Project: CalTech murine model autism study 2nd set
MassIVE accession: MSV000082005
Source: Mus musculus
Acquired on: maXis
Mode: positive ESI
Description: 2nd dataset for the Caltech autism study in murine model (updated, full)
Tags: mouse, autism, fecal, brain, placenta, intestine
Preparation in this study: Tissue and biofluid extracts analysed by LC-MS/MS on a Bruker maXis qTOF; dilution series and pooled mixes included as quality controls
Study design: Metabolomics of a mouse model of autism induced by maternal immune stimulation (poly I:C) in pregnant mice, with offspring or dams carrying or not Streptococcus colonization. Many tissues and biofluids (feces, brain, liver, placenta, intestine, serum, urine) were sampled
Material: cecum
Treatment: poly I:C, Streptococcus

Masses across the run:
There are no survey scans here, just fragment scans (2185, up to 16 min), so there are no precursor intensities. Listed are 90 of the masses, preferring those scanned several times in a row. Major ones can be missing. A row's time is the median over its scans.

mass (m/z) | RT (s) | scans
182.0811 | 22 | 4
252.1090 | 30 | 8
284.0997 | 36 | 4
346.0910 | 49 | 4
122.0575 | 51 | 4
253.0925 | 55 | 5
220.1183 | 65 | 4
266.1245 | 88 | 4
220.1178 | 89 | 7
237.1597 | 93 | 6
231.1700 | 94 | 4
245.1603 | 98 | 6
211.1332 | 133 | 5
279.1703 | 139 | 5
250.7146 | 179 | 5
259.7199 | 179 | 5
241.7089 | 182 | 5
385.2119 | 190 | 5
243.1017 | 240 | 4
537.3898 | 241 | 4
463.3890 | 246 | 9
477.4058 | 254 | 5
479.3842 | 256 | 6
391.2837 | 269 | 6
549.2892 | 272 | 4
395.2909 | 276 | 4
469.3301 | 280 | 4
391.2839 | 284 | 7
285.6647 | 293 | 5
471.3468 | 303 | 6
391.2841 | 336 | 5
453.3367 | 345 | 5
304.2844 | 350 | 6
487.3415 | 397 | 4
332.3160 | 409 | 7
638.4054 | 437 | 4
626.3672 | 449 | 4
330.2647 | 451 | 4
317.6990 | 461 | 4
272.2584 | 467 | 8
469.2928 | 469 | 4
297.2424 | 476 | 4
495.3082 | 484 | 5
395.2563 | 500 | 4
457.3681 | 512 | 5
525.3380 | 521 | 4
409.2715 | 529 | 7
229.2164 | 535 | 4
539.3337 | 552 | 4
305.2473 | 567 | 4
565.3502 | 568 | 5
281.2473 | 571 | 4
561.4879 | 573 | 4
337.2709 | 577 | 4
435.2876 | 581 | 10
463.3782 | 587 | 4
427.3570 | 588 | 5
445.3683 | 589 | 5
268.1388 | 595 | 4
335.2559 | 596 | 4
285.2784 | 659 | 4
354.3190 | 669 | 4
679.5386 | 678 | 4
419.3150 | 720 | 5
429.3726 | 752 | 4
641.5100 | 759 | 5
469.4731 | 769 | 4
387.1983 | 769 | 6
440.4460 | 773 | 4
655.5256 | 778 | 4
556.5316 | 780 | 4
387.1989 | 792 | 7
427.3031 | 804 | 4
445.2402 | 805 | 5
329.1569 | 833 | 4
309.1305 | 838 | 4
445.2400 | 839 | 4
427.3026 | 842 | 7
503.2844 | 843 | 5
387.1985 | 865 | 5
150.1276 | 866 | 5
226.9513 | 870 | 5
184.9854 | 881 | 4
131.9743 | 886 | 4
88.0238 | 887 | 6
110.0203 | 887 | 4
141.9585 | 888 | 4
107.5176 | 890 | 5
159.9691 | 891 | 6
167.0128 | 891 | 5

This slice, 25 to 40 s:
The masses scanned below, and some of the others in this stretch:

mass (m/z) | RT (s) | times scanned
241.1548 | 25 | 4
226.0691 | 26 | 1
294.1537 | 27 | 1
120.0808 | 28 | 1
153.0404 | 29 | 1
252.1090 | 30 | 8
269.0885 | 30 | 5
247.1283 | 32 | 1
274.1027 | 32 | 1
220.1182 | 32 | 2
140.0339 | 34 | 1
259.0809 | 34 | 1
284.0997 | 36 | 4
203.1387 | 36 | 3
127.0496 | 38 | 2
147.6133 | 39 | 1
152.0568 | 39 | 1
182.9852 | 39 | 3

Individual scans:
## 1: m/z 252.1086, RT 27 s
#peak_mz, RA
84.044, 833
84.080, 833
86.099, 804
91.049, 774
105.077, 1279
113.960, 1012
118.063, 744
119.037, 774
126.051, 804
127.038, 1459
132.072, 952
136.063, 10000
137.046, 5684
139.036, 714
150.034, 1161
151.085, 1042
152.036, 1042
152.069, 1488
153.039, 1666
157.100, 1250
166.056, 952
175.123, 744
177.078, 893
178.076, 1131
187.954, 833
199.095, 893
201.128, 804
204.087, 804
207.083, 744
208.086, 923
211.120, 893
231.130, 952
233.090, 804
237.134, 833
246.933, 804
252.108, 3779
Peaks explained: 137.046 C5H5N4O+, 136.063 C5H6N5+. Best ion formula, uncertain: C10H14N5O3+. Confidence 0.87.
Ranked candidates for C10H13N5O3 [M+H]+: cordycepin, Nc1ncnc2c1ncn2C1OC(CO)CC1O, p=10% | Oxetanocin A, Nc1ncnc2c1ncn2C1OC(CO)C1CO, p=5% | 5'-deoxyadenosine, CC1OC(n2cnc3c(N)ncnc32)C(O)C1O, p=4% | none of these, p=81%

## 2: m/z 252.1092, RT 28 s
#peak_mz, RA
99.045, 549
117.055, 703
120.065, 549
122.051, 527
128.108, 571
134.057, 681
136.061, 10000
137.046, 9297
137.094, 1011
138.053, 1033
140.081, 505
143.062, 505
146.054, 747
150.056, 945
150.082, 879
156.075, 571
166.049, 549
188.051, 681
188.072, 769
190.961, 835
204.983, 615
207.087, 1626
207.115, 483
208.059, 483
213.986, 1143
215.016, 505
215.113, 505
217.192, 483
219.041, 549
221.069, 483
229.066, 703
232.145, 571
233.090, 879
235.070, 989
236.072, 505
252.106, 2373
Neutral losses: CH3NO to 207.087. Best ion formula, uncertain: C10H14N5O3+. Confidence 0.60.
Ranked candidates for C10H13N5O3 [M+H]+: cordycepin, Nc1ncnc2c1ncn2C1OC(CO)CC1O, p=5% | Oxetanocin A, Nc1ncnc2c1ncn2C1OC(CO)C1CO, p=4% | Nc1ncc2ncn(CCC(CO)C(=O)O)c2n1 (in silico), p=3% | none of these, p=88%

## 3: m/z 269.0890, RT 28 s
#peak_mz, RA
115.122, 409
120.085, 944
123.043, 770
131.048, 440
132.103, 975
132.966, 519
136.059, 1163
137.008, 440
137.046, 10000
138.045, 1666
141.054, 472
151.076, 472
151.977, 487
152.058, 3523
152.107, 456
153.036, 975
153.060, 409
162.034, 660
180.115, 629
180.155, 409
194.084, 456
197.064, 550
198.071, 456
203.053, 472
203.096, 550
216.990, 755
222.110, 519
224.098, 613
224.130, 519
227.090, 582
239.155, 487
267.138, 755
Neutral losses: C5H8O4 to 137.046. Ion C10H13N4O5+, likely [M+H]+ of C10H12N4O5; structure open. Confidence 0.87.
Ranked candidates for C10H12N4O5 [M+H]+: Allopurinol riboside, OCC1OC(n2ncc3c(O)ncnc32)C(O)C1O, p=11% | Inosine, O=c1nc[nH]c2c1ncn2C1OC(CO)C(O)C1O, p=7% | none of these, p=82%

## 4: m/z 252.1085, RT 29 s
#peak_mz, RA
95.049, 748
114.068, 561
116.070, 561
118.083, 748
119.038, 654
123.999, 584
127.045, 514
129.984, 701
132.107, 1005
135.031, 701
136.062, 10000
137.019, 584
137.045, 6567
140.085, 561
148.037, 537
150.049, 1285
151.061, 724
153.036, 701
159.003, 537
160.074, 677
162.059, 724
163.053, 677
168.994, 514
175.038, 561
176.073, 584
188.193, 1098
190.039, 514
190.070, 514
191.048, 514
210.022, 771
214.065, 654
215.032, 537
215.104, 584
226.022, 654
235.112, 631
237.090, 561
Ion C10H14N5O3+, likely [M+H]+ of C10H13N5O3; structure open. Confidence 0.87. Likely class: Imidazopyrimidines.
Ranked candidates for C10H13N5O3 [M+H]+: cordycepin, Nc1ncnc2c1ncn2C1OC(CO)CC1O, p=16% | 5'-deoxyadenosine, CC1OC(n2cnc3c(N)ncnc32)C(O)C1O, p=6% | Oxetanocin A, Nc1ncnc2c1ncn2C1OC(CO)C1CO, p=5% | none of these, p=73%

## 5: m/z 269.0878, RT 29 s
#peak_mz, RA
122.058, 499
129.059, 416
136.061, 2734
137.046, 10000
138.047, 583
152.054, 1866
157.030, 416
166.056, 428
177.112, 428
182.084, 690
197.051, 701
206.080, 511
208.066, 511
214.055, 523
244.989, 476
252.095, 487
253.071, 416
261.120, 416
Neutral losses: C5H8O4 to 137.046. Assigned product ions: 137.046 C5H5N4O+, 136.061 C4H10NO4+. Ion C10H13N4O5+, likely [M+H]+ of C10H12N4O5; structure open. Confidence 0.80.
Ranked candidates for C10H12N4O5 [M+H]+: Allopurinol riboside, OCC1OC(n2ncc3c(O)ncnc32)C(O)C1O, p=25% | Inosine, O=c1nc[nH]c2c1ncn2C1OC(CO)C(O)C1O, p=5% | 2-(hydroxymethyl)-5-purin-9-yloxyoxolane-3,4-diol, OCC1OC(On2cnc3cncnc32)C(O)C1O, p=4% | none of these, p=66%

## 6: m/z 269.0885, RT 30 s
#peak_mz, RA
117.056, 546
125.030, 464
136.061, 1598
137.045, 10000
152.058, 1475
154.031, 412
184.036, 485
Neutral losses: C5H8O4 to 137.045. Ion C10H13N4O5+, likely [M+H]+ of C10H12N4O5; structure open. Confidence 0.90.
Ranked candidates for C10H12N4O5 [M+H]+: Allopurinol riboside, OCC1OC(n2ncc3c(O)ncnc32)C(O)C1O, p=10% | Inosine, O=c1nc[nH]c2c1ncn2C1OC(CO)C(O)C1O, p=6% | none of these, p=84%

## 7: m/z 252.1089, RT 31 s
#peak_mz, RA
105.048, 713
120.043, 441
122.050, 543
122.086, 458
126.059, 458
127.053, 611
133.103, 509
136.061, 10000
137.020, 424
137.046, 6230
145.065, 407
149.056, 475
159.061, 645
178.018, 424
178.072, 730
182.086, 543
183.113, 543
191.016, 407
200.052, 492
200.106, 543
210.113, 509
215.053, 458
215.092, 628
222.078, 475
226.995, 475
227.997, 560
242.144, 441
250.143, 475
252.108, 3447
Tentatively cordycepin, Nc1ncnc2c1ncn2C1OC(CO)CC1O or a related isomer (C10H13N5O3, [M+H]+). This scan alone may not settle the call. Confidence 0.51.
Ranked candidates for C10H13N5O3 [M+H]+: cordycepin, Nc1ncnc2c1ncn2C1OC(CO)CC1O, p=9% | 5'-deoxyadenosine, CC1OC(n2cnc3c(N)ncnc32)C(O)C1O, p=5% | Oxetanocin A, Nc1ncnc2c1ncn2C1OC(CO)C1CO, p=3% | Nc1ncnc2c1ncn2C1OCC(CO)C1O, p=3% | 5-(6-aminopurin-9-yl)-4-(hydroxymethyl)oxolan-3-ol, Nc1ncnc2c1ncn2C1OCC(O)C1CO, p=3% | none of these, p=77%

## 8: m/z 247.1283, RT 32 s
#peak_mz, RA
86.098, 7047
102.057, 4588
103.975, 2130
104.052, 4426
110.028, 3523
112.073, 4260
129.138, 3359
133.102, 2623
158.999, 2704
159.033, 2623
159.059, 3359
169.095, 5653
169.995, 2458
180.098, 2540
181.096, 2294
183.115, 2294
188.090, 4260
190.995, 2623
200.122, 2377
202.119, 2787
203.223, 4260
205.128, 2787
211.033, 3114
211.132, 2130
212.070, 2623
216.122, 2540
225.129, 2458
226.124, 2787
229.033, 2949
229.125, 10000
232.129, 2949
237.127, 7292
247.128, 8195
Low-mass fragments fit 133.102 C10H13+, 86.098 C5H12N+. Commonly read as 86.098 (leucine or isoleucine immonium), though other structures fit.

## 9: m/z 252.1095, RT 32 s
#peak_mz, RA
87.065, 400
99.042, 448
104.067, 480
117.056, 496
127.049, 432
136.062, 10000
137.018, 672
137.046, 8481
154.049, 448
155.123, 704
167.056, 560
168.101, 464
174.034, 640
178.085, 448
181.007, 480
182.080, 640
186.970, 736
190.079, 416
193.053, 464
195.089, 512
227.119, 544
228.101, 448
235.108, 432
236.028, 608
Tentatively cordycepin, Nc1ncnc2c1ncn2C1OC(CO)CC1O or a related isomer (C10H13N5O3, [M+H]+). Confidence 0.55.
Ranked candidates for C10H13N5O3 [M+H]+: cordycepin, Nc1ncnc2c1ncn2C1OC(CO)CC1O, p=10% | 5'-deoxyadenosine, CC1OC(n2cnc3c(N)ncnc32)C(O)C1O, p=5% | Oxetanocin A, Nc1ncnc2c1ncn2C1OC(CO)C1CO, p=3% | Nc1ncnc2c1ncn2C1OCC(CO)C1O, p=3% | 5-(6-aminopurin-9-yl)-4-(hydroxymethyl)oxolan-3-ol, Nc1ncnc2c1ncn2C1OCC(O)C1CO, p=3% | none of these, p=76%

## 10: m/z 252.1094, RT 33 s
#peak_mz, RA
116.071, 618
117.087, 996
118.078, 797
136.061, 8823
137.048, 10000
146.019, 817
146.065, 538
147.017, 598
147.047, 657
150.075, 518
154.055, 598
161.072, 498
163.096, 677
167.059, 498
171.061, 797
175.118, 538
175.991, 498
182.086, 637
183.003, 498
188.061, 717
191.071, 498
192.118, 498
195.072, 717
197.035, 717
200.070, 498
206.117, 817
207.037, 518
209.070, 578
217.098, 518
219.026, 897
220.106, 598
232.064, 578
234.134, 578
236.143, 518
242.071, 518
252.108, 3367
Assigned product ions: 161.072 C9H9N2O+, 136.061 C5H6N5+, 116.071 C5H10NO2+. Best ion formula, uncertain: C10H14N5O3+. Confidence 0.69.
Ranked candidates for C10H13N5O3 [M+H]+: cordycepin, Nc1ncnc2c1ncn2C1OC(CO)CC1O, p=13% | Oxetanocin A, Nc1ncnc2c1ncn2C1OC(CO)C1CO, p=8% | 5'-deoxyadenosine, CC1OC(n2cnc3c(N)ncnc32)C(O)C1O, p=6% | Nc1ncnc2c1ncn2C1OCC(CO)C1O, p=4% | none of these, p=69%

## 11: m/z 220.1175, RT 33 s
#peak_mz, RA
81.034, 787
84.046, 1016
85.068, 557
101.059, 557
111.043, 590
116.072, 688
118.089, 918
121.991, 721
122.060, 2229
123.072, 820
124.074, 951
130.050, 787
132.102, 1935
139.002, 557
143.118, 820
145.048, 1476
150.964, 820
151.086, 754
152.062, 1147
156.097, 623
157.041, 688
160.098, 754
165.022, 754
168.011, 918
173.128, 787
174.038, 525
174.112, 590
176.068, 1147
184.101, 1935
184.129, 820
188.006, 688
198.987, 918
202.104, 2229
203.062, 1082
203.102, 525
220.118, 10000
Neutral losses: CH2O2 to 174.112. Best ion formula, uncertain: C9H18NO5+.

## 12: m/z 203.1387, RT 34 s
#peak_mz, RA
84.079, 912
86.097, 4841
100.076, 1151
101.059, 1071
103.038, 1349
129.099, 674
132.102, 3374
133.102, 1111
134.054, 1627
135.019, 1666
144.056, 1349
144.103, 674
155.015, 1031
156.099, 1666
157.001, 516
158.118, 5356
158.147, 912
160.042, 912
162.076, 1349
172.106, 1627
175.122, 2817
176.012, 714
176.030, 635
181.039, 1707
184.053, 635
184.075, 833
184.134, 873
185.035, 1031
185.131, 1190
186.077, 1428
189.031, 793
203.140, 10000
Neutral losses: CH3NO to 158.118. Ion C9H19N2O3+, likely [M+H]+ of C9H18N2O3; structure open.

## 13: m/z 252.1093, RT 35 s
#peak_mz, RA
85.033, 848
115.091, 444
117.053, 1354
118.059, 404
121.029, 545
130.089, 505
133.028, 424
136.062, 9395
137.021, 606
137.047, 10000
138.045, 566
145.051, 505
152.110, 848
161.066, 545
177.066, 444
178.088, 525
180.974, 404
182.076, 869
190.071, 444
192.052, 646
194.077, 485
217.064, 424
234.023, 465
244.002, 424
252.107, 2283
Tentatively Deoxyadenosine, Nc1ncnc2c1ncn2C1CC(O)C(CO)O1 (C10H13N5O3, [M+H]+). Confidence 0.51.
Ranked candidates for C10H13N5O3 [M+H]+: Deoxyadenosine, Nc1ncnc2c1ncn2C1CC(O)C(CO)O1, p=51% | cordycepin, Nc1ncnc2c1ncn2C1OC(CO)CC1O, p=10% | 5'-deoxyadenosine, CC1OC(n2cnc3c(N)ncnc32)C(O)C1O, p=7% | none of these, p=32%

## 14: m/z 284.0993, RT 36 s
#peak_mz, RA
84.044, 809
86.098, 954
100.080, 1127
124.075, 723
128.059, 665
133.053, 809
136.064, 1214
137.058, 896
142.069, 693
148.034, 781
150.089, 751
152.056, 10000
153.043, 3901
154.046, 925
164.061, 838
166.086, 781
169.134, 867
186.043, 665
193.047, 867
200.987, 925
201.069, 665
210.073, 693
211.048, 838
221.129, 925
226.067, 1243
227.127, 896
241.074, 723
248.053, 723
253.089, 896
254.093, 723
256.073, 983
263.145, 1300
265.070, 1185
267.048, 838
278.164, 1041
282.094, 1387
Neutral losses: C5H8O4 to 152.056. Peaks explained: 124.075 C7H10NO+, 84.044 C4H6NO+. Ion C10H14N5O5+, likely [M+H]+ of C10H13N5O5; structure open. Confidence 0.72.
Ranked candidates for C10H13N5O5 [M+H]+: Guanosine, Nc1nc2c(ncn2C2OC(CO)C(O)C2O)c(=O)[nH]1, p=17% | Nc1nc2c(ncn2CC2OC(O)C(O)C2O)c(=O)[nH]1, p=5% | none of these, p=78%

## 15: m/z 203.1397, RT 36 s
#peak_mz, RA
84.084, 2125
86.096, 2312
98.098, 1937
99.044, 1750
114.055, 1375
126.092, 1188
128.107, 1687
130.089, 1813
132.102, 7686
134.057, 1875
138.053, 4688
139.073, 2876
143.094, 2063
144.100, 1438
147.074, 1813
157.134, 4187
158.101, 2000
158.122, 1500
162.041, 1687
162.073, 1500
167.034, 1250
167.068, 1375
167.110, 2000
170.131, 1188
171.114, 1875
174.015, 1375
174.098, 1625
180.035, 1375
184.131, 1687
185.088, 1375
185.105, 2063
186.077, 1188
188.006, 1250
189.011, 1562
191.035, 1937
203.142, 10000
Neutral losses: CH4O to 171.114, CH2O2 to 157.134, C2H5NO2 to 128.107. Low-mass fragments fit 114.055 C5H8NO2+, 98.098 C6H12N+, 86.096 C5H12N+. Commonly read as 86.096 (leucine or isoleucine immonium), though other structures fit.

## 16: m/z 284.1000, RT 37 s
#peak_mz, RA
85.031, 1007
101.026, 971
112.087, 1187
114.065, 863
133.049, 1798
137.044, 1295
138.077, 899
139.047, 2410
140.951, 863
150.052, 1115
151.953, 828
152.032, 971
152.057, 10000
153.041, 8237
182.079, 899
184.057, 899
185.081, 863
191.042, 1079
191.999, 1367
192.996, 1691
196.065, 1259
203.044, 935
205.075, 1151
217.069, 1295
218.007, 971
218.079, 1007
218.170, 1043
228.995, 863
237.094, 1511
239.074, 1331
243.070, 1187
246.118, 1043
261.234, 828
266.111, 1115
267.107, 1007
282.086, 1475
Neutral losses: C5H8O4 to 152.057. Best ion formula, uncertain: C10H14N5O5+. Confidence 0.87.
Ranked candidates for C10H13N5O5 [M+H]+: Guanosine, Nc1nc2c(ncn2C2OC(CO)C(O)C2O)c(=O)[nH]1, p=21% | OCC1OC(n2cnc3c(NO)ncnc32)C(O)C1O, p=4% | Nc1nc2c(ncn2CC2OC(O)C(O)C2O)c(=O)[nH]1, p=3% | none of these, p=72%

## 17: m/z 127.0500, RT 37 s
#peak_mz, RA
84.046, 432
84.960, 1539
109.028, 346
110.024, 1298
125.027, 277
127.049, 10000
Neutral losses: NH3 to 110.024. Best ion formula, uncertain: C5H7N2O2+. This spectrum alone may not be enough to confirm it.

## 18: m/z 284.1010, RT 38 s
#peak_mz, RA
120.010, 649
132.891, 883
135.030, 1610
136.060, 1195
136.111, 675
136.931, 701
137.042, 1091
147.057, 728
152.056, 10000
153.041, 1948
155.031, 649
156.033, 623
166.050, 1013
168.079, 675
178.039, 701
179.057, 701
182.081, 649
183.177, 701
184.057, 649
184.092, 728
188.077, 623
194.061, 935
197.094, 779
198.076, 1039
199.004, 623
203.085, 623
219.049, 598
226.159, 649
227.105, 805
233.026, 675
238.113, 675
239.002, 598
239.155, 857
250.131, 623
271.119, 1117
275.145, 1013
Best ion formula, uncertain: C10H14N5O5+. Confidence 0.69.
Ranked candidates for C10H13N5O5 [M+H]+: Guanosine, Nc1nc2c(ncn2C2OC(CO)C(O)C2O)c(=O)[nH]1, p=10% | Nc1c2ncn(C3OC(CO)C(O)C3O)c2nc[n+]1[O-], p=3% | none of these, p=87%

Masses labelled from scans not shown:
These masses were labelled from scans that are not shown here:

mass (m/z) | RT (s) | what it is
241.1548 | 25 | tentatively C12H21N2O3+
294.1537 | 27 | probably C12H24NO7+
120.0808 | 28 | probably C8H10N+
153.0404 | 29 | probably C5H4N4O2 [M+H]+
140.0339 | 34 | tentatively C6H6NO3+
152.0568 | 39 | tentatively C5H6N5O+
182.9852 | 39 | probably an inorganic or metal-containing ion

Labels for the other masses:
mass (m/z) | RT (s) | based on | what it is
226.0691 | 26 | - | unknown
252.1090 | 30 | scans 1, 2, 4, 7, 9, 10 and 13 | tentatively cordycepin or an isomer, C10H13N5O3 [M+H]+
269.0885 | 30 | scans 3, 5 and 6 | probably C10H12N4O5 [M+H]+
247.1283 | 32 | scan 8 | unknown
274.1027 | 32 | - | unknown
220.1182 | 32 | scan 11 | tentatively C9H18NO5+
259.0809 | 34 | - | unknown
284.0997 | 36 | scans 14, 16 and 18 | probably C10H13N5O5 [M+H]+
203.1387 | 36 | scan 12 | probably C9H18N2O3 [M+H]+
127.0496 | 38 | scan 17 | tentatively C5H7N2O2+
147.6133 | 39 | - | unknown